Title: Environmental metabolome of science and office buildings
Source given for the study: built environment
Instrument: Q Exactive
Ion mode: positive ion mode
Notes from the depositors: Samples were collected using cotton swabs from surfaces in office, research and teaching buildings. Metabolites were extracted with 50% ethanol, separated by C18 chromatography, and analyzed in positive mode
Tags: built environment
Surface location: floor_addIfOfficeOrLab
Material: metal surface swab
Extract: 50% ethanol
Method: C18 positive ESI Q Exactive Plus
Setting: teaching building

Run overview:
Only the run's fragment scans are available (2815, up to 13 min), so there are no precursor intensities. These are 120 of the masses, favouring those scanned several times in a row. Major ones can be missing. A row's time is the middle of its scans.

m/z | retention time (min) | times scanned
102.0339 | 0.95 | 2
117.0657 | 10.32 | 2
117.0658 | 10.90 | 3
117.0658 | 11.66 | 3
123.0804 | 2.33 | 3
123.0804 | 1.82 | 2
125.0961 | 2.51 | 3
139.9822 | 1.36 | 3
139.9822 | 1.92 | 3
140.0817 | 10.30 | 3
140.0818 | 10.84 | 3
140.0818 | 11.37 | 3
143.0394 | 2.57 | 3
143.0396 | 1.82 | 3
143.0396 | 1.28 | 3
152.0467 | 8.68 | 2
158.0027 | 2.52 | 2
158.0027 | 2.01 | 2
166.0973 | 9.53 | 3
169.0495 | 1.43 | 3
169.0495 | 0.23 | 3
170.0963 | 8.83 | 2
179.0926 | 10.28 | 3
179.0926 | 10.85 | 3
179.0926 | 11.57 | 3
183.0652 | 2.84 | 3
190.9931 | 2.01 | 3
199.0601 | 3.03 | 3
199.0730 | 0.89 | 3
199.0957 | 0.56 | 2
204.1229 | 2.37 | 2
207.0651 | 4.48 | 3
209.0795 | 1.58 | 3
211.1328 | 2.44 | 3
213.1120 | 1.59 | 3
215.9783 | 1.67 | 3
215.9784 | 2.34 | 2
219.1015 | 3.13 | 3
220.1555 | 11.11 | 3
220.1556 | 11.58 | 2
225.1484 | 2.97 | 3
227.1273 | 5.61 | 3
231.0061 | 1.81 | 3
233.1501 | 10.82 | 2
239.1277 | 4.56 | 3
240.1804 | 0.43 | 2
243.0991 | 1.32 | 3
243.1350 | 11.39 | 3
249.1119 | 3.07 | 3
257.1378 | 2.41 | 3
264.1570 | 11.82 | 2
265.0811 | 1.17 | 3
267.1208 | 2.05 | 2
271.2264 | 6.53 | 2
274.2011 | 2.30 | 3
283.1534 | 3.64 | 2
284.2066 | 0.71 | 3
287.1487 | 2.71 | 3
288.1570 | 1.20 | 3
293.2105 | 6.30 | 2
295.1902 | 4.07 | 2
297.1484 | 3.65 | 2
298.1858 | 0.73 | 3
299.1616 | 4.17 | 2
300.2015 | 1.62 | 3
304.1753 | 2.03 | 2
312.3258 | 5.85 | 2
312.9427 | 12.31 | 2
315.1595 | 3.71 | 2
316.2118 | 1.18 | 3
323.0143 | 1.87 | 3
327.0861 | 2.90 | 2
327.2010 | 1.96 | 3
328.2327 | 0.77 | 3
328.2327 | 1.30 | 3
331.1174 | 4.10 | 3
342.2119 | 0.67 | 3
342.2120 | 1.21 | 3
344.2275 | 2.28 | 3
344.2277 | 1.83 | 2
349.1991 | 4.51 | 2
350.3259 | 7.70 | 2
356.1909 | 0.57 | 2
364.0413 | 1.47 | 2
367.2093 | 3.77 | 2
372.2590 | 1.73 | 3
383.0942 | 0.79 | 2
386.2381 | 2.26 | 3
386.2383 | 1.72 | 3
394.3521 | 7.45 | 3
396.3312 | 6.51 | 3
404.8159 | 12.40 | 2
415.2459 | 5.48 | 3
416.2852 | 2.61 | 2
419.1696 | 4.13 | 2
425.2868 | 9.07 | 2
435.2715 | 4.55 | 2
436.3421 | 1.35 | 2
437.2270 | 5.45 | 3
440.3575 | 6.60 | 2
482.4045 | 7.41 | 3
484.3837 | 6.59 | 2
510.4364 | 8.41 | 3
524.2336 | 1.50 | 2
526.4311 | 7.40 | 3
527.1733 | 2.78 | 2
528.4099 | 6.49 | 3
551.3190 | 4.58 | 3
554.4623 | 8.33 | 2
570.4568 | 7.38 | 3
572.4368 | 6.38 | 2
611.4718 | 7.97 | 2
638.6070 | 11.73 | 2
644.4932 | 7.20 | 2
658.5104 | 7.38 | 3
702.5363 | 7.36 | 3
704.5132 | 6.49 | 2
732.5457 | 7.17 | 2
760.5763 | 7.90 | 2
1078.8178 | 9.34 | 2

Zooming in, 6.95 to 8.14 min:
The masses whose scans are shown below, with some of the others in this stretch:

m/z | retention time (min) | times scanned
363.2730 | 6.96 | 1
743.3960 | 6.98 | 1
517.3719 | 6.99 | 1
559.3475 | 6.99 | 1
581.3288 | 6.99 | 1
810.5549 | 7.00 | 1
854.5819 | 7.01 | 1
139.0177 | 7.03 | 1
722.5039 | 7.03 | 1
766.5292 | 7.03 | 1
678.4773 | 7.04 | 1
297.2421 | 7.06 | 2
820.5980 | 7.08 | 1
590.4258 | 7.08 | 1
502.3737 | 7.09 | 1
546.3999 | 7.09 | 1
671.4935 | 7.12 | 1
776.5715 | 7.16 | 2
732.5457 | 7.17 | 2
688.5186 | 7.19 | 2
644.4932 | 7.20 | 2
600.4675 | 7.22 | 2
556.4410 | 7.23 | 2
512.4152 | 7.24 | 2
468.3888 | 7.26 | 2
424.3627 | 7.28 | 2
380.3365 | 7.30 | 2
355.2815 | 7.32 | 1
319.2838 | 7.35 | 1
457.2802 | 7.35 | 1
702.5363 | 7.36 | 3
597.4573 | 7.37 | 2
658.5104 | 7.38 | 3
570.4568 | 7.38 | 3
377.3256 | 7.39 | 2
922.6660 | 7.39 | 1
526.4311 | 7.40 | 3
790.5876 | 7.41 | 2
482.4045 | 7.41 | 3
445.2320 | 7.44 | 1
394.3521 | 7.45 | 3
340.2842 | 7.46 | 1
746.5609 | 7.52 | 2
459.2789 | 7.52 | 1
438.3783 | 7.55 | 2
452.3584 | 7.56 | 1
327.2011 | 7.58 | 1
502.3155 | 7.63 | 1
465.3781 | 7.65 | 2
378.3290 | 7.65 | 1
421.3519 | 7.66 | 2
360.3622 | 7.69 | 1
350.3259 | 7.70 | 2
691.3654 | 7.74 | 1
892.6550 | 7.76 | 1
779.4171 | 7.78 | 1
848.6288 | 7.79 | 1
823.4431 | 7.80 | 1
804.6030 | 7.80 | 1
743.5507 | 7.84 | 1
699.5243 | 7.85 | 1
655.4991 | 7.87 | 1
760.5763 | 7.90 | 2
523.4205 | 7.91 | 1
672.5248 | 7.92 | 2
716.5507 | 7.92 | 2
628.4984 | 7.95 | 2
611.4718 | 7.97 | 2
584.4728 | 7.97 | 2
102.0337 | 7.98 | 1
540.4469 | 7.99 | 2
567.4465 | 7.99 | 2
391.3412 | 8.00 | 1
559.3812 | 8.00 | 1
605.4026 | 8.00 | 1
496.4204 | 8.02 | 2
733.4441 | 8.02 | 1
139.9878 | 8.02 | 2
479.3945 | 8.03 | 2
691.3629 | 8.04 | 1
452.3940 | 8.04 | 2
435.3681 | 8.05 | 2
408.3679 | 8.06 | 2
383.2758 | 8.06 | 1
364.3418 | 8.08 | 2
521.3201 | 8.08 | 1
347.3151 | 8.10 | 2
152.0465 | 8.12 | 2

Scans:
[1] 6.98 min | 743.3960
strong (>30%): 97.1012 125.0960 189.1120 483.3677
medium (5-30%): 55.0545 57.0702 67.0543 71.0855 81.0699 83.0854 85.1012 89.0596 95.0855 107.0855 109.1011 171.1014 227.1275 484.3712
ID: Tentatively the lipid PI 25:1;O2 (C34H63O15P, [M+H]+).
Peak formulas, by exact mass:
- m/z 483.3677 C28H51O6+
- m/z 227.1275 C12H19O4+
- m/z 189.1120 C9H17O4+
- m/z 171.1014 C9H15O3+
- m/z 125.0960 C8H13O+
- m/z 109.1011 C8H13+
- m/z 107.0855 C8H11+
- m/z 97.1012 C7H13+
- m/z 95.0855 C7H11+
- m/z 89.0596 C4H9O2+
- m/z 85.1012 C6H13+
- m/z 83.0854 C6H11+
- m/z 81.0699 C6H9+
- m/z 71.0855 C5H11+
- m/z 67.0543 C5H7+
- m/z 57.0702 C4H9+
- m/z 55.0545 C4H7+

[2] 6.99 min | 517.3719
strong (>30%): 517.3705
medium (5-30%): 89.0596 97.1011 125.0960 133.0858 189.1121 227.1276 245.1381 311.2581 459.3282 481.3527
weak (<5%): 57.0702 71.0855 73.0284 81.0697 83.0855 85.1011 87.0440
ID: Best ion formula, uncertain: C28H53O8+. This scan alone may not settle the call.
Peak formulas, by exact mass:
- m/z 517.3705 precursor
- m/z 481.3527 C28H49O6+
- m/z 311.2581 C19H35O3+
- m/z 245.1381 C12H21O5+
- m/z 227.1276 C12H19O4+
- m/z 189.1121 C9H17O4+
- m/z 125.0960 C8H13O+
- m/z 97.1011 C7H13+
- m/z 87.0440 C4H7O2+
- m/z 85.1011 C6H13+
- m/z 83.0855 C6H11+
- m/z 81.0697 C6H9+
- m/z 73.0284 C3H5O2+
- m/z 71.0855 C5H11+
- m/z 57.0702 C4H9+

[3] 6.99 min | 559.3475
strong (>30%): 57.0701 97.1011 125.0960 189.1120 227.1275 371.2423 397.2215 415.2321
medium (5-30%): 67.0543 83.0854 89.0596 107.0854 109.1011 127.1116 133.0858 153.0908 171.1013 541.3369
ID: Best ion formula, uncertain: C29H51O10+.
Peak formulas, by exact mass:
- m/z 541.3369 C29H49O9+
- m/z 415.2321 C21H35O8+
- m/z 397.2215 C21H33O7+
- m/z 371.2423 C20H35O6+
- m/z 227.1275 C12H19O4+
- m/z 189.1120 C9H17O4+
- m/z 171.1013 C9H15O3+
- m/z 153.0908 C9H13O2+
- m/z 133.0858 C6H13O3+
- m/z 127.1116 C8H15O+
- m/z 125.0960 C8H13O+
- m/z 109.1011 C8H13+
- m/z 107.0854 C8H11+
- m/z 97.1011 C7H13+
- m/z 89.0596 C4H9O2+
- m/z 83.0854 C6H11+
- m/z 67.0543 C5H7+
- m/z 57.0701 C4H9+

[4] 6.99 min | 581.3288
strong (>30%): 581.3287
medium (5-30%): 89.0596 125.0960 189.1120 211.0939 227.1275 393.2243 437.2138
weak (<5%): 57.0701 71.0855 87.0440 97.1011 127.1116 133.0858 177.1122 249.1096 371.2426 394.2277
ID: Best ion formula, uncertain: C29H50NaO10+.
Peak formulas, by exact mass:
- m/z 581.3287 precursor
- m/z 437.2138 C21H34NaO8+
- m/z 393.2243 C20H34NaO6+
- m/z 371.2426 C20H35O6+
- m/z 249.1096 C12H18NaO4+
- m/z 227.1275 C12H19O4+
- m/z 211.0939 C9H16NaO4+
- m/z 189.1120 C9H17O4+
- m/z 177.1122 C8H17O4+
- m/z 133.0858 C6H13O3+
- m/z 127.1116 C8H15O+
- m/z 125.0960 C8H13O+
- m/z 97.1011 C7H13+
- m/z 89.0596 C4H9O2+
- m/z 87.0440 C4H7O2+
- m/z 71.0855 C5H11+
- m/z 57.0701 C4H9+

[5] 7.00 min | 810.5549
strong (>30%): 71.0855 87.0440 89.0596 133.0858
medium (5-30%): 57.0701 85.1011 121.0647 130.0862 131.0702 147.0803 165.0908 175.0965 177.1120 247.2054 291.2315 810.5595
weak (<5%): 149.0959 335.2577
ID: [M+NH4]+ of C41H76O14; a weak lead is CCCCCCCCCc1ccc(OCCOCCOCCOCCOCCOCCOCCOCCOCCOCCOCCOCCOCCO)cc1 or something close to it.
Structure candidates for C41H76O14 [M+NH4]+, most likely first:
- CCCCCCCCCc1ccc(OCCOCCOCCOCCOCCOCCOCCOCCOCCOCCOCCOCCOCCO)cc1 0.23
- CCCCCCC(C)(C)c1ccc(OCCOCCOCCOCCOCCOCCOCCOCCOCCOCCOCCOCCOCCO)cc1 0.05
- CCC(C)CCC(CC)c1ccc(OCCOCCOCCOCCOCCOCCOCCOCCOCCOCCOCCOCCOCCO)cc1 0.05
- CCCCCC(C)(CC)c1ccc(OCCOCCOCCOCCOCCOCCOCCOCCOCCOCCOCCOCCOCCO)cc1 0.03
- not listed 0.64
Peak formulas, by exact mass:
- m/z 810.5595 precursor
- m/z 335.2577 C21H35O3+
- m/z 291.2315 C19H31O2+
- m/z 247.2054 C17H27O+
- m/z 177.1120 C8H17O4+
- m/z 175.0965 C8H15O4+
- m/z 165.0908 C10H13O2+
- m/z 149.0959 C10H13O+
- m/z 147.0803 C10H11O+
- m/z 133.0858 C6H13O3+
- m/z 131.0702 C6H11O3+
- m/z 121.0647 C8H9O+
- m/z 89.0596 C4H9O2+
- m/z 87.0440 C4H7O2+
- m/z 85.1011 C6H13+
- m/z 71.0855 C5H11+
- m/z 57.0701 C4H9+

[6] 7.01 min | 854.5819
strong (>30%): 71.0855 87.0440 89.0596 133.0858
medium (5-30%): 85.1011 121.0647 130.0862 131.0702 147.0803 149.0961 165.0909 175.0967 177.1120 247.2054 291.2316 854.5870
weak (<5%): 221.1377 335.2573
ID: [M+NH4]+ of C43H80O15; a weak lead is CCCCCCCCCc1ccc(OCCOCCOCCOCCOCCOCCOCCOCCOCCOCCOCCOCCOCCOCCO)cc1 or something close to it. Class: Phenol ethers.
Structure candidates for C43H80O15 [M+NH4]+, most likely first:
- CCCCCCCCCc1ccc(OCCOCCOCCOCCOCCOCCOCCOCCOCCOCCOCCOCCOCCOCCO)cc1 0.33
- CCC(C)CCC(CC)c1ccc(OCCOCCOCCOCCOCCOCCOCCOCCOCCOCCOCCOCCOCCOCCO)cc1 0.06
- CCCCCCC(C)(C)c1ccc(OCCOCCOCCOCCOCCOCCOCCOCCOCCOCCOCCOCCOCCOCCO)cc1 0.04
- not listed 0.57
Peak formulas, by exact mass:
- m/z 854.5870 precursor
- m/z 335.2573 C21H35O3+
- m/z 291.2316 C19H31O2+
- m/z 247.2054 C17H27O+
- m/z 221.1377 C10H21O5+
- m/z 177.1120 C8H17O4+
- m/z 175.0967 C8H15O4+
- m/z 165.0909 C10H13O2+
- m/z 149.0961 C10H13O+
- m/z 147.0803 C10H11O+
- m/z 133.0858 C6H13O3+
- m/z 131.0702 C6H11O3+
- m/z 121.0647 C8H9O+
- m/z 89.0596 C4H9O2+
- m/z 87.0440 C4H7O2+
- m/z 85.1011 C6H13+
- m/z 71.0855 C5H11+

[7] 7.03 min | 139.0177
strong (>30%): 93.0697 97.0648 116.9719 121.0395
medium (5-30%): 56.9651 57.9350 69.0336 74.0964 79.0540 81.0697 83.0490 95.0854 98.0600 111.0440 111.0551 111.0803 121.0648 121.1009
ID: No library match. No confident formula.

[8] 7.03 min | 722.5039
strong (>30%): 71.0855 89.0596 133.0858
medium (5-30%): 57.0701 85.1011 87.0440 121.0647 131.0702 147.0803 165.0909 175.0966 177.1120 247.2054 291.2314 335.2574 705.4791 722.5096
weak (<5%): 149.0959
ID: [M+NH4]+ of C37H68O12; a weak lead is CCCCCCCCCc1ccc(OCCOCCOCCOCCOCCOCCOCCOCCOCCOCCOCCO)cc1 or something close to it. Class: Phenol ethers.
Structure candidates for C37H68O12 [M+NH4]+, most likely first:
- CCCCCCCCCc1ccc(OCCOCCOCCOCCOCCOCCOCCOCCOCCOCCOCCO)cc1 0.37
- CCCCCCC(C)(C)c1ccc(OCCOCCOCCOCCOCCOCCOCCOCCOCCOCCOCCO)cc1 0.11
- CCC(C)CCC(CC)c1ccc(OCCOCCOCCOCCOCCOCCOCCOCCOCCOCCOCCO)cc1 0.06
- not listed 0.46
Peak formulas, by exact mass:
- m/z 722.5096 precursor
- m/z 705.4791 C37H69O12+
- m/z 335.2574 C21H35O3+
- m/z 291.2314 C19H31O2+
- m/z 247.2054 C17H27O+
- m/z 177.1120 C8H17O4+
- m/z 175.0966 C8H15O4+
- m/z 165.0909 C10H13O2+
- m/z 149.0959 C10H13O+
- m/z 147.0803 C10H11O+
- m/z 133.0858 C6H13O3+
- m/z 131.0702 C6H11O3+
- m/z 121.0647 C8H9O+
- m/z 89.0596 C4H9O2+
- m/z 87.0440 C4H7O2+
- m/z 85.1011 C6H13+
- m/z 71.0855 C5H11+
- m/z 57.0701 C4H9+

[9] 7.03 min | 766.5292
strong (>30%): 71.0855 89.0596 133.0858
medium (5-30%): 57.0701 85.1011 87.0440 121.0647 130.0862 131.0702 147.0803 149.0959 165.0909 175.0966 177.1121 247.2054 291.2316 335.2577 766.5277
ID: [M+NH4]+ of C39H72O13; a weak lead is CCCCCCCCCc1ccc(OCCOCCOCCOCCOCCOCCOCCOCCOCCOCCOCCOCCO)cc1 or something close to it.
Structure candidates for C39H72O13 [M+NH4]+, most likely first:
- CCCCCCCCCc1ccc(OCCOCCOCCOCCOCCOCCOCCOCCOCCOCCOCCOCCO)cc1 0.33
- CCCCCCC(C)(C)c1ccc(OCCOCCOCCOCCOCCOCCOCCOCCOCCOCCOCCOCCO)cc1 0.04
- not listed 0.63
Peak formulas, by exact mass:
- m/z 766.5277 precursor
- m/z 335.2577 C21H35O3+
- m/z 291.2316 C19H31O2+
- m/z 247.2054 C17H27O+
- m/z 177.1121 C8H17O4+
- m/z 175.0966 C8H15O4+
- m/z 165.0909 C10H13O2+
- m/z 149.0959 C10H13O+
- m/z 147.0803 C10H11O+
- m/z 133.0858 C6H13O3+
- m/z 131.0702 C6H11O3+
- m/z 121.0647 C8H9O+
- m/z 89.0596 C4H9O2+
- m/z 87.0440 C4H7O2+
- m/z 85.1011 C6H13+
- m/z 71.0855 C5H11+
- m/z 57.0701 C4H9+

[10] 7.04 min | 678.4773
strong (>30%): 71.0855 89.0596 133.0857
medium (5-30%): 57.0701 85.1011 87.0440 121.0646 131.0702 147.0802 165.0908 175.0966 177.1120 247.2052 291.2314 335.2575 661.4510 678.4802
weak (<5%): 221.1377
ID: [M+NH4]+ of C35H64O11; a weak lead is CCCCCCCCCc1ccc(OCCOCCOCCOCCOCCOCCOCCOCCOCCOCCO)cc1 or something close to it. Class: Phenol ethers.
Structure candidates for C35H64O11 [M+NH4]+, most likely first:
- CCCCCCCCCc1ccc(OCCOCCOCCOCCOCCOCCOCCOCCOCCOCCO)cc1 0.18
- CCCCCCC(C)(C)c1ccc(OCCOCCOCCOCCOCCOCCOCCOCCOCCOCCO)cc1 0.14
- CC(C)CC(C)CC(C)c1ccc(OCCOCCOCCOCCOCCOCCOCCOCCOCCOCCO)cc1 0.06
- not listed 0.62
Peak formulas, by exact mass:
- m/z 678.4802 precursor
- m/z 661.4510 C35H65O11+
- m/z 335.2575 C21H35O3+
- m/z 291.2314 C19H31O2+
- m/z 247.2052 C17H27O+
- m/z 221.1377 C10H21O5+
- m/z 177.1120 C8H17O4+
- m/z 175.0966 C8H15O4+
- m/z 165.0908 C10H13O2+
- m/z 147.0802 C10H11O+
- m/z 133.0857 C6H13O3+
- m/z 131.0702 C6H11O3+
- m/z 121.0646 C8H9O+
- m/z 89.0596 C4H9O2+
- m/z 87.0440 C4H7O2+
- m/z 85.1011 C6H13+
- m/z 71.0855 C5H11+
- m/z 57.0701 C4H9+

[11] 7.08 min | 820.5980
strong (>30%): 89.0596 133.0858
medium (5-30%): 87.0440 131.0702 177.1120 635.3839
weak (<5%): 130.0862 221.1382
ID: Best ion formula, uncertain: C40H86NO15+. This scan alone may not settle the call.
Structure candidates for C40H82O15 [M+NH4]+, most likely first:
- CCCCCCCCOCC(C)OCC(C)OCC(C)OCC(C)OCCOCCOCCOCCOCCOCCOCCOCCOCCOCCO (in silico) 0.13
- not listed 0.87
Peak formulas, by exact mass:
- m/z 635.3839 C28H59O15+
- m/z 221.1382 C10H21O5+
- m/z 177.1120 C8H17O4+
- m/z 133.0858 C6H13O3+
- m/z 131.0702 C6H11O3+
- m/z 89.0596 C4H9O2+
- m/z 87.0440 C4H7O2+

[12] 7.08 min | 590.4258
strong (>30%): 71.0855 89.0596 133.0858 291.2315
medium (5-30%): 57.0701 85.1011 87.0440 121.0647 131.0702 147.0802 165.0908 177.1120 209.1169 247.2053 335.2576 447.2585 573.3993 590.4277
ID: [M+NH4]+ of C31H56O9; a weak lead is CCCCCCCCCc1ccc(OCCOCCOCCOCCOCCOCCOCCOCCO)cc1 or something close to it. Class: Phenol ethers.
Structure candidates for C31H56O9 [M+NH4]+, most likely first:
- CCCCCCCCCc1ccc(OCCOCCOCCOCCOCCOCCOCCOCCO)cc1 0.30
- CCCCCCC(C)(C)c1ccc(OCCOCCOCCOCCOCCOCCOCCOCCO)cc1 0.20
- not listed 0.50
Peak formulas, by exact mass:
- m/z 590.4277 precursor
- m/z 573.3993 C31H57O9+
- m/z 447.2585 C22H39O9+
- m/z 291.2315 C19H31O2+
- m/z 247.2053 C17H27O+
- m/z 209.1169 C12H17O3+
- m/z 165.0908 C10H13O2+
- m/z 147.0802 C10H11O+
- m/z 131.0702 C6H11O3+
- m/z 121.0647 C8H9O+
- m/z 87.0440 C4H7O2+
- m/z 85.1011 C6H13+
- m/z 71.0855 C5H11+
- m/z 57.0701 C4H9+

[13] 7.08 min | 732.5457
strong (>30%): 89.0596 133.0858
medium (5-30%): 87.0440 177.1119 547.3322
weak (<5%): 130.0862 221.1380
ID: [M+NH4]+ of C36H74O13; a weak lead is CCCCCCCCCCCCOCCOCCOCCOCCOCCOCCOCCOCCOCCOCCOCCOCCO or something close to it.
Peak formulas, by exact mass:
- m/z 547.3322 C24H51O13+
- m/z 221.1380 C10H21O5+
- m/z 177.1119 C8H17O4+
- m/z 133.0858 C6H13O3+
- m/z 89.0596 C4H9O2+
- m/z 87.0440 C4H7O2+

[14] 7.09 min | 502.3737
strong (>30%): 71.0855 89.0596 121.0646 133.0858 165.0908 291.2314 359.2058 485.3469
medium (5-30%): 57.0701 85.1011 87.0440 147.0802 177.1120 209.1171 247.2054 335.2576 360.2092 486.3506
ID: C27H52NO7+; most likely C27H48O7 as [M+NH4]+. No structure assigned. Class: Benzene and substituted derivatives.
Structure candidates for C27H48O7 [M+NH4]+, most likely first:
- CCCCCCC(C)(C)c1ccc(OCCOCCOCCOCCOCCOCCO)cc1 0.21
- CCCCCCCCCc1ccc(OCCOCCOCCOCCOCCOCCO)cc1 0.14
- not listed 0.65
Peak formulas, by exact mass:
- m/z 485.3469 C27H49O7+
- m/z 359.2058 C18H31O7+
- m/z 247.2054 C17H27O+
- m/z 209.1171 C12H17O3+
- m/z 165.0908 C10H13O2+
- m/z 147.0802 C10H11O+
- m/z 121.0646 C8H9O+
- m/z 87.0440 C4H7O2+
- m/z 85.1011 C6H13+
- m/z 71.0855 C5H11+
- m/z 57.0701 C4H9+

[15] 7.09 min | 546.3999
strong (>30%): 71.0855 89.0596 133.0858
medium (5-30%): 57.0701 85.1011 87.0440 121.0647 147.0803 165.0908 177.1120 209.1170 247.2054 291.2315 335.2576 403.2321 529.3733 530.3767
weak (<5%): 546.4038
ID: [M+NH4]+ of C29H52O8; a weak lead is CCCCCCCCCc1ccc(OCCOCCOCCOCCOCCOCCOCCO)cc1 or something close to it.
Structure candidates for C29H52O8 [M+NH4]+, most likely first:
- CCCCCCCCCc1ccc(OCCOCCOCCOCCOCCOCCOCCO)cc1 0.22
- CCCCCCC(C)(C)c1ccc(OCCOCCOCCOCCOCCOCCOCCO)cc1 0.18
- not listed 0.60
Peak formulas, by exact mass:
- m/z 546.4038 precursor
- m/z 529.3733 C29H53O8+
- m/z 403.2321 C20H35O8+
- m/z 291.2315 C19H31O2+
- m/z 247.2054 C17H27O+
- m/z 209.1170 C12H17O3+
- m/z 165.0908 C10H13O2+
- m/z 147.0803 C10H11O+
- m/z 121.0647 C8H9O+
- m/z 87.0440 C4H7O2+
- m/z 85.1011 C6H13+
- m/z 71.0855 C5H11+
- m/z 57.0701 C4H9+

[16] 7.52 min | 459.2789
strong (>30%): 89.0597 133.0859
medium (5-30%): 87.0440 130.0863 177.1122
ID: Likely decaethylene glycol, OCCOCCOCCOCCOCCOCCOCCOCCOCCOCCO (C20H42O11, [M+H]+).
Structure candidates for C20H42O11 [M+H]+, most likely first:
- decaethylene glycol, OCCOCCOCCOCCOCCOCCOCCOCCOCCOCCO 0.88
- not listed 0.12
Peak formulas, by exact mass:
- m/z 177.1122 C8H17O4+ (*CCOCCOCCOCCO)
- m/z 133.0859 C6H13O3+ (*CCOCCOCCO)
- m/z 89.0597 C4H9O2+ (*CCOCCO)
- m/z 87.0440 C4H7O2+

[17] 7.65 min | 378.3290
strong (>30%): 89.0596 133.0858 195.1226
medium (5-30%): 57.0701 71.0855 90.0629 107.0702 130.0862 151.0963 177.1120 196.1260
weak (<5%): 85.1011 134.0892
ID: C21H45O5+; most likely C21H44O5 as [M+H]+. No structure assigned. What was isolated is the M+1 isotope of that ion.

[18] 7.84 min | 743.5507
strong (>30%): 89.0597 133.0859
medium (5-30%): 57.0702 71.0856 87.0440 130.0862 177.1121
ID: [M+H]+ of C38H78O13; a weak lead is CCCCCCCCCCCCCCOCCOCCOCCOCCOCCOCCOCCOCCOCCOCCOCCOCCO or something close to it.
Peak formulas, by exact mass:
- m/z 177.1121 C8H17O4+
- m/z 133.0859 C6H13O3+
- m/z 89.0597 C4H9O2+
- m/z 87.0440 C4H7O2+
- m/z 71.0856 C5H11+
- m/z 57.0702 C4H9+

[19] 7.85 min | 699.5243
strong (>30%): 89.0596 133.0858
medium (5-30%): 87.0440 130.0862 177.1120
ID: [M+H]+ of C36H74O12; a weak lead is CCCCCCCCCCCCCCOCCOCCOCCOCCOCCOCCOCCOCCOCCOCCOCCO or something close to it.
Peak formulas, by exact mass:
- m/z 177.1120 C8H17O4+
- m/z 133.0858 C6H13O3+
- m/z 89.0596 C4H9O2+
- m/z 87.0440 C4H7O2+

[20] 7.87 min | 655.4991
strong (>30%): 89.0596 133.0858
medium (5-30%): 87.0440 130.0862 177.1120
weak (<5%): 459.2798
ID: [M+H]+ of C34H70O11; a weak lead is CCCCCCCCCCCCCCOCCOCCOCCOCCOCCOCCOCCOCCOCCOCCO or something close to it.
Peak formulas, by exact mass:
- m/z 459.2798 C20H43O11+
- m/z 177.1120 C8H17O4+
- m/z 133.0858 C6H13O3+
- m/z 89.0596 C4H9O2+
- m/z 87.0440 C4H7O2+

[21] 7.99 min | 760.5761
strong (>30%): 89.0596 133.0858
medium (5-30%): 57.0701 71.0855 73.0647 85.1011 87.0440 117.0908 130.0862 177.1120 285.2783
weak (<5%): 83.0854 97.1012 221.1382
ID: Elutes with scan 18, and the two masses fit one molecule, C38H78O13, as [M+H]+ there and [M+NH4]+ here. [M+NH4]+ of C38H78O13; a weak lead is CCCCCCCCCCCCCCOCCOCCOCCOCCOCCOCCOCCOCCOCCOCCOCCOCCO or something close to it.
Peak formulas, by exact mass:
- m/z 285.2783 C18H37O2+
- m/z 221.1382 C10H21O5+
- m/z 177.1120 C8H17O4+
- m/z 133.0858 C6H13O3+
- m/z 117.0908 C6H13O2+
- m/z 97.1012 C7H13+
- m/z 89.0596 C4H9O2+
- m/z 87.0440 C4H7O2+
- m/z 85.1011 C6H13+
- m/z 83.0854 C6H11+
- m/z 73.0647 C4H9O+
- m/z 71.0855 C5H11+
- m/z 57.0701 C4H9+

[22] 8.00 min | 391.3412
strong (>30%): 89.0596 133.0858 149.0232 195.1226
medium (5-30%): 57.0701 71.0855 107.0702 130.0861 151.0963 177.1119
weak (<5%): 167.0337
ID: [M+H]+ of C22H46O5; probably 2-[2-[2-(2-tetradecoxyethoxy)ethoxy]ethoxy]ethanol, CCCCCCCCCCCCCCOCCOCCOCCOCCO or a near isomer. Class: Organooxygen compounds.
Peak formulas, by exact mass:
- m/z 195.1226 C8H19O5+
- m/z 151.0963 C6H15O4+
- m/z 107.0702 C4H11O3+
- m/z 71.0855 C5H11+
- m/z 57.0701 C4H9+

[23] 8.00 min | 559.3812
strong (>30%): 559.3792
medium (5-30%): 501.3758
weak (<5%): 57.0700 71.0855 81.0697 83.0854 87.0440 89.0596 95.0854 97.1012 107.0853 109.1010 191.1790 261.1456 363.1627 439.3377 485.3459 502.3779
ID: C28H56NaO9+; most likely C28H56O9 as [M+Na]+. No structure assigned. This ion alone may not settle the call.
Peak formulas, by exact mass:
- m/z 559.3792 precursor
- m/z 501.3758 C26H54NaO7+
- m/z 439.3377 C24H48NaO5+
- m/z 363.1627 C14H28NaO9+
- m/z 191.1790 C14H23+
- m/z 109.1010 C8H13+
- m/z 107.0853 C8H11+
- m/z 97.1012 C7H13+
- m/z 95.0854 C7H11+
- m/z 89.0596 C4H9O2+
- m/z 87.0440 C4H7O2+
- m/z 83.0854 C6H11+
- m/z 81.0697 C6H9+
- m/z 71.0855 C5H11+
- m/z 57.0700 C4H9+

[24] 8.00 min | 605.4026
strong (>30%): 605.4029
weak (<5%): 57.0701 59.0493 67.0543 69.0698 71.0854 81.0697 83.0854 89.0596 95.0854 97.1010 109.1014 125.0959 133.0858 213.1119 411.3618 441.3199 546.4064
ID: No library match. Candidate ion formulas, none certain: C35H57O8+ 0.29; C33H58NaO8+ 0.17. Fragments with one fitting formula: 133.0858 C6H13O3+, 125.0959 C8H13O+, 109.1014 C8H13+, 97.1010 C7H13+, 95.0854 C7H11+, 89.0596 C4H9O2+, 83.0854 C6H11+, 81.0697 C6H9+, 71.0854 C5H11+, 69.0698 C5H9+, 67.0543 C5H7+, 59.0493 C3H7O+, 57.0701 C4H9+. Possible markers: 133.0858 (polyethylene glycol unit), 89.0596 (polyethylene glycol unit).

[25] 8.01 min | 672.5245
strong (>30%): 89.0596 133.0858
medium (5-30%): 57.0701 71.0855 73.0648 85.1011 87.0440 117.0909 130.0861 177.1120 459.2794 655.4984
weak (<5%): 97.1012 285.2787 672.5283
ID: Comes out with scan 20, and the two masses fit one molecule, C34H70O11, as [M+H]+ there and [M+NH4]+ here. [M+NH4]+ of C34H70O11; a weak lead is CCCCCCCCCCCCCCOCCOCCOCCOCCOCCOCCOCCOCCOCCOCCO or something close to it.
Peak formulas, by exact mass:
- m/z 672.5283 precursor
- m/z 655.4984 C34H71O11+
- m/z 459.2794 C20H43O11+
- m/z 285.2787 C18H37O2+
- m/z 177.1120 C8H17O4+
- m/z 133.0858 C6H13O3+
- m/z 117.0909 C6H13O2+
- m/z 97.1012 C7H13+
- m/z 89.0596 C4H9O2+
- m/z 87.0440 C4H7O2+
- m/z 85.1011 C6H13+
- m/z 73.0648 C4H9O+
- m/z 71.0855 C5H11+
- m/z 57.0701 C4H9+

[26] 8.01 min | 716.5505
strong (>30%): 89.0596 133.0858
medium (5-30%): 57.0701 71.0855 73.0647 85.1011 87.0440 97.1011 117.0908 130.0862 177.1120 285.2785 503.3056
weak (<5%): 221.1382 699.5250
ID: Comes out with scan 19, and the two masses fit one molecule, C36H74O12, as [M+H]+ there and [M+NH4]+ here. [M+NH4]+ of C36H74O12; a weak lead is CCCCCCCCCCCCCCOCCOCCOCCOCCOCCOCCOCCOCCOCCOCCOCCO or something close to it.
Peak formulas, by exact mass:
- m/z 699.5250 C36H75O12+
- m/z 503.3056 C22H47O12+
- m/z 285.2785 C18H37O2+
- m/z 221.1382 C10H21O5+
- m/z 177.1120 C8H17O4+
- m/z 133.0858 C6H13O3+
- m/z 117.0908 C6H13O2+
- m/z 97.1011 C7H13+
- m/z 89.0596 C4H9O2+
- m/z 87.0440 C4H7O2+
- m/z 85.1011 C6H13+
- m/z 73.0647 C4H9O+
- m/z 71.0855 C5H11+
- m/z 57.0701 C4H9+

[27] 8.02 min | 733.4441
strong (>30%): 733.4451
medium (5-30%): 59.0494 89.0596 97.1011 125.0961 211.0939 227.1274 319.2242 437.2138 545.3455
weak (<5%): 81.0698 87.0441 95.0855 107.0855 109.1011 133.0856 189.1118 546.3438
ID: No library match. No confident formula. Fragments with one fitting formula: 133.0856 C6H13O3+, 125.0961 C8H13O+, 109.1011 C8H13+, 107.0855 C8H11+, 97.1011 C7H13+, 95.0855 C7H11+, 89.0596 C4H9O2+, 87.0441 C4H7O2+, 81.0698 C6H9+, 59.0494 C3H7O+. Possible markers: 133.0856 (polyethylene glycol unit), 89.0596 (polyethylene glycol unit).

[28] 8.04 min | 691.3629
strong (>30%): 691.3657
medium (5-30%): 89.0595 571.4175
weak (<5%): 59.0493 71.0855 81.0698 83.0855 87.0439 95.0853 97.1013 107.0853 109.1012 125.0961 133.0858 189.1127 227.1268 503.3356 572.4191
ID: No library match. No confident formula. Fragments with one fitting formula: 133.0858 C6H13O3+, 125.0961 C8H13O+, 109.1012 C8H13+, 107.0853 C8H11+, 97.1013 C7H13+, 95.0853 C7H11+, 89.0595 C4H9O2+, 87.0439 C4H7O2+, 83.0855 C6H11+, 81.0698 C6H9+, 71.0855 C5H11+, 59.0493 C3H7O+. Possible markers: 133.0858 (polyethylene glycol unit), 89.0595 (polyethylene glycol unit).

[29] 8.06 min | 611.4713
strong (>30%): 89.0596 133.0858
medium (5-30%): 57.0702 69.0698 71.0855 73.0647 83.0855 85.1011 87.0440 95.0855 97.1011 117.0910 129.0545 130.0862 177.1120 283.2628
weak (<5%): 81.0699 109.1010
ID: [M+H]+ of C32H66O10; a weak lead is CCCCCCCCCCCCCCOCCOCCOCCOCCOCCOCCOCCOCCOCCO or something close to it.
Peak formulas, by exact mass:
- m/z 283.2628 C18H35O2+
- m/z 177.1120 C8H17O4+
- m/z 133.0858 C6H13O3+
- m/z 129.0545 C6H9O3+
- m/z 117.0910 C6H13O2+
- m/z 109.1010 C8H13+
- m/z 97.1011 C7H13+
- m/z 95.0855 C7H11+
- m/z 89.0596 C4H9O2+
- m/z 87.0440 C4H7O2+
- m/z 85.1011 C6H13+
- m/z 83.0855 C6H11+
- m/z 81.0699 C6H9+
- m/z 73.0647 C4H9O+
- m/z 71.0855 C5H11+
- m/z 69.0698 C5H9+
- m/z 57.0702 C4H9+

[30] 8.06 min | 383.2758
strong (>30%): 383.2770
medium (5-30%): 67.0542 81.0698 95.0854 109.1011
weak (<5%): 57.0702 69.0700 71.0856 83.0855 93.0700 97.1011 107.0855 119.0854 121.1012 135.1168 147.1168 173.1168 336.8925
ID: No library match. No confident formula. Fragments with one fitting formula: 173.1168 C9H17O3+, 147.1168 C11H15+, 135.1168 C10H15+, 121.1012 C9H13+, 119.0854 C9H11+, 109.1011 C8H13+, 107.0855 C8H11+, 97.1011 C7H13+, 95.0854 C7H11+, 93.0700 C7H9+, 83.0855 C6H11+, 81.0698 C6H9+, 71.0856 C5H11+, 69.0700 C5H9+, 67.0542 C5H7+, 57.0702 C4H9+.

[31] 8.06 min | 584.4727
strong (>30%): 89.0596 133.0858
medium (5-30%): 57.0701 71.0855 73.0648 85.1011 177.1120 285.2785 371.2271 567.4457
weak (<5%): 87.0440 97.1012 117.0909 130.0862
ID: [M+NH4]+ of C30H62O9; a weak lead is CCCCCCCCCCCCCCOCCOCCOCCOCCOCCOCCOCCOCCO or something close to it.
Peak formulas, by exact mass:
- m/z 567.4457 C30H63O9+
- m/z 371.2271 C16H35O9+
- m/z 285.2785 C18H37O2+
- m/z 177.1120 C8H17O4+
- m/z 133.0858 C6H13O3+
- m/z 117.0909 C6H13O2+
- m/z 97.1012 C7H13+
- m/z 89.0596 C4H9O2+
- m/z 87.0440 C4H7O2+
- m/z 85.1011 C6H13+
- m/z 73.0648 C4H9O+
- m/z 71.0855 C5H11+
- m/z 57.0701 C4H9+

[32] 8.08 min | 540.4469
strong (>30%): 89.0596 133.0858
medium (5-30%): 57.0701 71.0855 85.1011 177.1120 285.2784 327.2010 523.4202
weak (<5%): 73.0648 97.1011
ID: [M+NH4]+ of C28H58O8; a weak lead is CCCCCCCCCCCCCCOCCOCCOCCOCCOCCOCCOCCO or something close to it.
Peak formulas, by exact mass:
- m/z 523.4202 C28H59O8+
- m/z 327.2010 C14H31O8+
- m/z 285.2784 C18H37O2+
- m/z 97.1011 C7H13+
- m/z 85.1011 C6H13+
- m/z 73.0648 C4H9O+
- m/z 71.0855 C5H11+
- m/z 57.0701 C4H9+

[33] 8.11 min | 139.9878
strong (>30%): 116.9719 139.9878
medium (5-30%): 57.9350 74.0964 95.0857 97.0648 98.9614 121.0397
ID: Reads as inorganic or metal-containing ion. This scan alone may not settle the call.

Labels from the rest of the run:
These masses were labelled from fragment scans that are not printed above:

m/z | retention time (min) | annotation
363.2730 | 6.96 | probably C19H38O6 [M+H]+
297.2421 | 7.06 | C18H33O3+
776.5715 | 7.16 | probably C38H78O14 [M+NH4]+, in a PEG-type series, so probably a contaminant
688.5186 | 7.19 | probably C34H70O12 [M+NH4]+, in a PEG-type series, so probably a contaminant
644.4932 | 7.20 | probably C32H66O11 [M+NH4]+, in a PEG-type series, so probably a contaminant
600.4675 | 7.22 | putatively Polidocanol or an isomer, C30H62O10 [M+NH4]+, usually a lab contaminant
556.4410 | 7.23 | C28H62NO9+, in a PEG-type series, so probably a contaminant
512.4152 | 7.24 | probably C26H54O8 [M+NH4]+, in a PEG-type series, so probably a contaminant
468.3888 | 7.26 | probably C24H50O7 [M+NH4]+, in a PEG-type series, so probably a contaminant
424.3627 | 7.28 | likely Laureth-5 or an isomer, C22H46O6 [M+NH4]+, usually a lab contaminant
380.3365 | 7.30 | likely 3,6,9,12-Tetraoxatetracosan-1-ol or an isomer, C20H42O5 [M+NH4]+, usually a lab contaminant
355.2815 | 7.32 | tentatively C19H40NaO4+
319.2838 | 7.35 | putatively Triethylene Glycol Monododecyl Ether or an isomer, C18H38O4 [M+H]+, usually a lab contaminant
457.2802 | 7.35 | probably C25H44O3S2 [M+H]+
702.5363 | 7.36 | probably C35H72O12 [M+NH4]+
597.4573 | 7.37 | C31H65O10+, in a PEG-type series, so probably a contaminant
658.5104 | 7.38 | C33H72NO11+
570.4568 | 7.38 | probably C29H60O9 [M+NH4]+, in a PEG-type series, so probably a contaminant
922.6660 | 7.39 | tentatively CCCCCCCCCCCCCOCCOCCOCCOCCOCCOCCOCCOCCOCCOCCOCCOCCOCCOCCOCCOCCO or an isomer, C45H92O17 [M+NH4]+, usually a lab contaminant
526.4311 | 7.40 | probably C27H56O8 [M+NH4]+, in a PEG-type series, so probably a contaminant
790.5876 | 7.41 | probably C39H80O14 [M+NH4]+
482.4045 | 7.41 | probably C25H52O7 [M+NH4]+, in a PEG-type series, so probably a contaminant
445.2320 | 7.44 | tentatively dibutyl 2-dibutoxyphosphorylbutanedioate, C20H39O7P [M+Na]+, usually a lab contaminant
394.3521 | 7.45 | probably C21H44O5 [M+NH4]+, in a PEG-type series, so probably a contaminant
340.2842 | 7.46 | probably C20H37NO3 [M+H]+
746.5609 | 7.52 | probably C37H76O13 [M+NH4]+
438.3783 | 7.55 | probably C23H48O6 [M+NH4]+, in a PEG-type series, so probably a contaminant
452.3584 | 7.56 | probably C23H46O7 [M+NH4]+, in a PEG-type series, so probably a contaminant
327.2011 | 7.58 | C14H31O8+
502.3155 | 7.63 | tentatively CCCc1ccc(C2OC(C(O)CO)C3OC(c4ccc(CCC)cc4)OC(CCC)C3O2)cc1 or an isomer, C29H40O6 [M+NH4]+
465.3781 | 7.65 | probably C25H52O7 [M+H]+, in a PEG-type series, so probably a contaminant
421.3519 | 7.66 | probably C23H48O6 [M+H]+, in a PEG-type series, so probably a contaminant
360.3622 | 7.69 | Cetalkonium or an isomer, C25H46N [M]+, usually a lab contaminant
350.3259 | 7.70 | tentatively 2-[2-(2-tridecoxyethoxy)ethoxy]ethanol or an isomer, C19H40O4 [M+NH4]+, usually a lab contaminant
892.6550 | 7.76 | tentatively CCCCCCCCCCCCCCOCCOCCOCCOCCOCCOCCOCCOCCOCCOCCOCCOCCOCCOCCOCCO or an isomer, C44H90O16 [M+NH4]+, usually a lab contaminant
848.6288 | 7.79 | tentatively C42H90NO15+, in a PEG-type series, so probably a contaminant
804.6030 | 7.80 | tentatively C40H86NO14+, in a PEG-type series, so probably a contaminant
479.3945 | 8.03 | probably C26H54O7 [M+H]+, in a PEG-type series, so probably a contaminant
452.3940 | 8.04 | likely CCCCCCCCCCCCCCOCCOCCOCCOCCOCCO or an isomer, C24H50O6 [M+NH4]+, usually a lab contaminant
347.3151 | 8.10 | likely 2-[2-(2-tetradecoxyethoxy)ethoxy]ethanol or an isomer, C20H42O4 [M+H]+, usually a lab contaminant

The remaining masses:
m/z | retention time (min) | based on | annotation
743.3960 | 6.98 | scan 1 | tentatively PI 25:1;O2, C34H63O15P [M+H]+
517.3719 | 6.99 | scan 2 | tentatively C28H53O8+
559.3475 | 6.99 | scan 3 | tentatively C29H51O10+
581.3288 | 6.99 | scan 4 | tentatively C29H50NaO10+
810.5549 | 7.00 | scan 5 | tentatively CCCCCCCCCc1ccc(OCCOCCOCCOCCOCCOCCOCCOCCOCCOCCOCCOCCOCCO)cc1 or an isomer, C41H76O14 [M+NH4]+, usually a lab contaminant
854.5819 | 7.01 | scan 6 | tentatively CCCCCCCCCc1ccc(OCCOCCOCCOCCOCCOCCOCCOCCOCCOCCOCCOCCOCCOCCO)cc1 or an isomer, C43H80O15 [M+NH4]+, usually a lab contaminant
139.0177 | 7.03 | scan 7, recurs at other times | unlabelled (perhaps background, or a peak's tail)
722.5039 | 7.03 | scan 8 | tentatively CCCCCCCCCc1ccc(OCCOCCOCCOCCOCCOCCOCCOCCOCCOCCOCCO)cc1 or an isomer, C37H68O12 [M+NH4]+, usually a lab contaminant
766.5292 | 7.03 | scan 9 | tentatively CCCCCCCCCc1ccc(OCCOCCOCCOCCOCCOCCOCCOCCOCCOCCOCCOCCO)cc1 or an isomer, C39H72O13 [M+NH4]+, usually a lab contaminant
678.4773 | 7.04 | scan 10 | tentatively CCCCCCCCCc1ccc(OCCOCCOCCOCCOCCOCCOCCOCCOCCOCCO)cc1 or an isomer, C35H64O11 [M+NH4]+, usually a lab contaminant
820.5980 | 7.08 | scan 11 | tentatively C40H86NO15+, in a PEG-type series, so probably a contaminant
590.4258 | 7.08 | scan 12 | tentatively CCCCCCCCCc1ccc(OCCOCCOCCOCCOCCOCCOCCOCCO)cc1 or an isomer, C31H56O9 [M+NH4]+, usually a lab contaminant
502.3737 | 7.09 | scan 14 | probably C27H48O7 [M+NH4]+, in a PEG-type series, so probably a contaminant
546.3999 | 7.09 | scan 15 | tentatively CCCCCCCCCc1ccc(OCCOCCOCCOCCOCCOCCOCCO)cc1 or an isomer, C29H52O8 [M+NH4]+, usually a lab contaminant
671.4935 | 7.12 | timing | probably [M+H]+ of the molecule that gives 688.5186 (C34H70O12), in a PEG-type series, so probably a contaminant
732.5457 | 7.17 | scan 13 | tentatively CCCCCCCCCCCCOCCOCCOCCOCCOCCOCCOCCOCCOCCOCCOCCOCCO or an isomer, C36H74O13 [M+NH4]+, usually a lab contaminant
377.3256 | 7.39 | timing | probably [M+H]+ of the molecule that gives 394.3521 (C21H44O5), in a PEG-type series, so probably a contaminant
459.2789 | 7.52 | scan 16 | likely decaethylene glycol, C20H42O11 [M+H]+, usually a lab contaminant
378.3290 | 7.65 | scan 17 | perhaps an isotope peak of C21H45O5+
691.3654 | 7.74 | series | probably a PEG-type polymer or detergent, one of a series with steps of C2H4O
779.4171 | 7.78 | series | probably a PEG-type polymer or detergent, one of a series with steps of C2H4O
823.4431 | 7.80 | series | probably a PEG-type polymer or detergent, one of a series with steps of C2H4O
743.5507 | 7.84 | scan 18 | tentatively CCCCCCCCCCCCCCOCCOCCOCCOCCOCCOCCOCCOCCOCCOCCOCCOCCO or an isomer, C38H78O13 [M+H]+, usually a lab contaminant
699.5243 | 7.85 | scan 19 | tentatively CCCCCCCCCCCCCCOCCOCCOCCOCCOCCOCCOCCOCCOCCOCCOCCO or an isomer, C36H74O12 [M+H]+, usually a lab contaminant
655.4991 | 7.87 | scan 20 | tentatively CCCCCCCCCCCCCCOCCOCCOCCOCCOCCOCCOCCOCCOCCOCCO or an isomer, C34H70O11 [M+H]+, usually a lab contaminant
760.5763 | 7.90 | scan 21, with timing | probably [M+NH4]+ of the molecule that gives 743.5507 (C38H78O13), usually a lab contaminant
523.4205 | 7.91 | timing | probably [M+H]+ of the molecule that gives 540.4469 (tentatively CCCCCCCCCCCCCCOCCOCCOCCOCCOCCOCCOCCO or an isomer), usually a lab contaminant
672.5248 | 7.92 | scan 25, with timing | probably [M+NH4]+ of the molecule that gives 655.4991 (C34H70O11), usually a lab contaminant
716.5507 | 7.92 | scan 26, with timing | probably [M+NH4]+ of the molecule that gives 699.5243 (C36H74O12), usually a lab contaminant
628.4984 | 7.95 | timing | probably [M+NH4]+ of the molecule that gives 611.4718 (tentatively CCCCCCCCCCCCCCOCCOCCOCCOCCOCCOCCOCCOCCOCCO or an isomer), usually a lab contaminant
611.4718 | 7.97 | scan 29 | tentatively CCCCCCCCCCCCCCOCCOCCOCCOCCOCCOCCOCCOCCOCCO or an isomer, C32H66O10 [M+H]+, usually a lab contaminant
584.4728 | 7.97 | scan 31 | tentatively CCCCCCCCCCCCCCOCCOCCOCCOCCOCCOCCOCCOCCO or an isomer, C30H62O9 [M+NH4]+, usually a lab contaminant
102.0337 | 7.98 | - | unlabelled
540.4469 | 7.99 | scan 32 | tentatively CCCCCCCCCCCCCCOCCOCCOCCOCCOCCOCCOCCO or an isomer, C28H58O8 [M+NH4]+, usually a lab contaminant
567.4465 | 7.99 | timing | probably [M+H]+ of the molecule that gives 584.4728 (tentatively CCCCCCCCCCCCCCOCCOCCOCCOCCOCCOCCOCCOCCO or an isomer), usually a lab contaminant
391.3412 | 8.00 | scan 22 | likely 2-[2-[2-(2-tetradecoxyethoxy)ethoxy]ethoxy]ethanol or an isomer, C22H46O5 [M+H]+, usually a lab contaminant
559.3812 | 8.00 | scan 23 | probably C28H56O9 [M+Na]+
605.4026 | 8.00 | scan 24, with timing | probably [M+K]+ of the molecule that gives 584.4728 (tentatively CCCCCCCCCCCCCCOCCOCCOCCOCCOCCOCCOCCOCCO or an isomer), usually a lab contaminant
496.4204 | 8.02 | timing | probably [M+NH4]+ of the molecule that gives 479.3945 (C26H54O7), in a PEG-type series, so probably a contaminant
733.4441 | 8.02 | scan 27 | unlabelled
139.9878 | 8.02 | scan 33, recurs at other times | probably an inorganic or metal-containing ion (perhaps background, or a peak's tail)
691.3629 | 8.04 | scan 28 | unlabelled
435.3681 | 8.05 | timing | probably [M+H]+ of the molecule that gives 452.3940 (likely CCCCCCCCCCCCCCOCCOCCOCCOCCOCCO or an isomer), usually a lab contaminant
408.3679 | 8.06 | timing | probably [M+NH4]+ of the molecule that gives 391.3412 (C22H46O5), usually a lab contaminant
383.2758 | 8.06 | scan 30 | unlabelled
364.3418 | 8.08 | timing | probably [M+NH4]+ of the molecule that gives 347.3151 (likely 2-[2-(2-tetradecoxyethoxy)ethoxy]ethanol or an isomer), usually a lab contaminant
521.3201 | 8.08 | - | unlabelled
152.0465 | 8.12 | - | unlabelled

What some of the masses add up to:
- At 7.19 min, 2 masses probably come from one molecule, C34H70O12, in a PEG-type series, so probably a contaminant: 688.5186 [M+NH4]+ and 671.4935 [M+H]+.
- At 7.45 min, 2 masses probably come from one molecule, C21H44O5, in a PEG-type series, so probably a contaminant: 394.3521 [M+NH4]+ and 377.3256 [M+H]+.
- At 7.84 min, 2 masses probably come from one molecule, tentatively CCCCCCCCCCCCCCOCCOCCOCCOCCOCCOCCOCCOCCOCCOCCOCCOCCO or an isomer (C38H78O13), usually a lab contaminant: 743.5507 [M+H]+ and 760.5763 [M+NH4]+.
- At 7.85 min, 2 masses probably come from one molecule, tentatively CCCCCCCCCCCCCCOCCOCCOCCOCCOCCOCCOCCOCCOCCOCCOCCO or an isomer (C36H74O12), usually a lab contaminant: 699.5243 [M+H]+ and 716.5507 [M+NH4]+.
- At 7.87 min, 2 masses probably come from one molecule, tentatively CCCCCCCCCCCCCCOCCOCCOCCOCCOCCOCCOCCOCCOCCOCCO or an isomer (C34H70O11), usually a lab contaminant: 655.4991 [M+H]+ and 672.5248 [M+NH4]+.
- At 7.97 min, 2 masses probably come from one molecule, tentatively CCCCCCCCCCCCCCOCCOCCOCCOCCOCCOCCOCCOCCOCCO or an isomer (C32H66O10), usually a lab contaminant: 611.4718 [M+H]+ and 628.4984 [M+NH4]+.
- At 7.97 min, 3 masses probably come from one molecule, tentatively CCCCCCCCCCCCCCOCCOCCOCCOCCOCCOCCOCCOCCO or an isomer (C30H62O9), usually a lab contaminant: 584.4728 [M+NH4]+, 567.4465 [M+H]+ and 605.4026 [M+K]+.
- At 7.99 min, 2 masses probably come from one molecule, tentatively CCCCCCCCCCCCCCOCCOCCOCCOCCOCCOCCOCCO or an isomer (C28H58O8), usually a lab contaminant: 540.4469 [M+NH4]+ and 523.4205 [M+H]+.
- At 8.00 min, 2 masses probably come from one molecule, likely 2-[2-[2-(2-tetradecoxyethoxy)ethoxy]ethoxy]ethanol or an isomer (C22H46O5), usually a lab contaminant: 391.3412 [M+H]+ and 408.3679 [M+NH4]+.
- At 8.03 min, 2 masses probably come from one molecule, C26H54O7, in a PEG-type series, so probably a contaminant: 479.3945 [M+H]+ and 496.4204 [M+NH4]+.
- At 8.04 min, 2 masses probably come from one molecule, likely CCCCCCCCCCCCCCOCCOCCOCCOCCOCCO or an isomer (C24H50O6), usually a lab contaminant: 452.3940 [M+NH4]+ and 435.3681 [M+H]+.
- At 8.10 min, 2 masses probably come from one molecule, likely 2-[2-(2-tetradecoxyethoxy)ethoxy]ethanol or an isomer (C20H42O4), usually a lab contaminant: 347.3151 [M+H]+ and 364.3418 [M+NH4]+.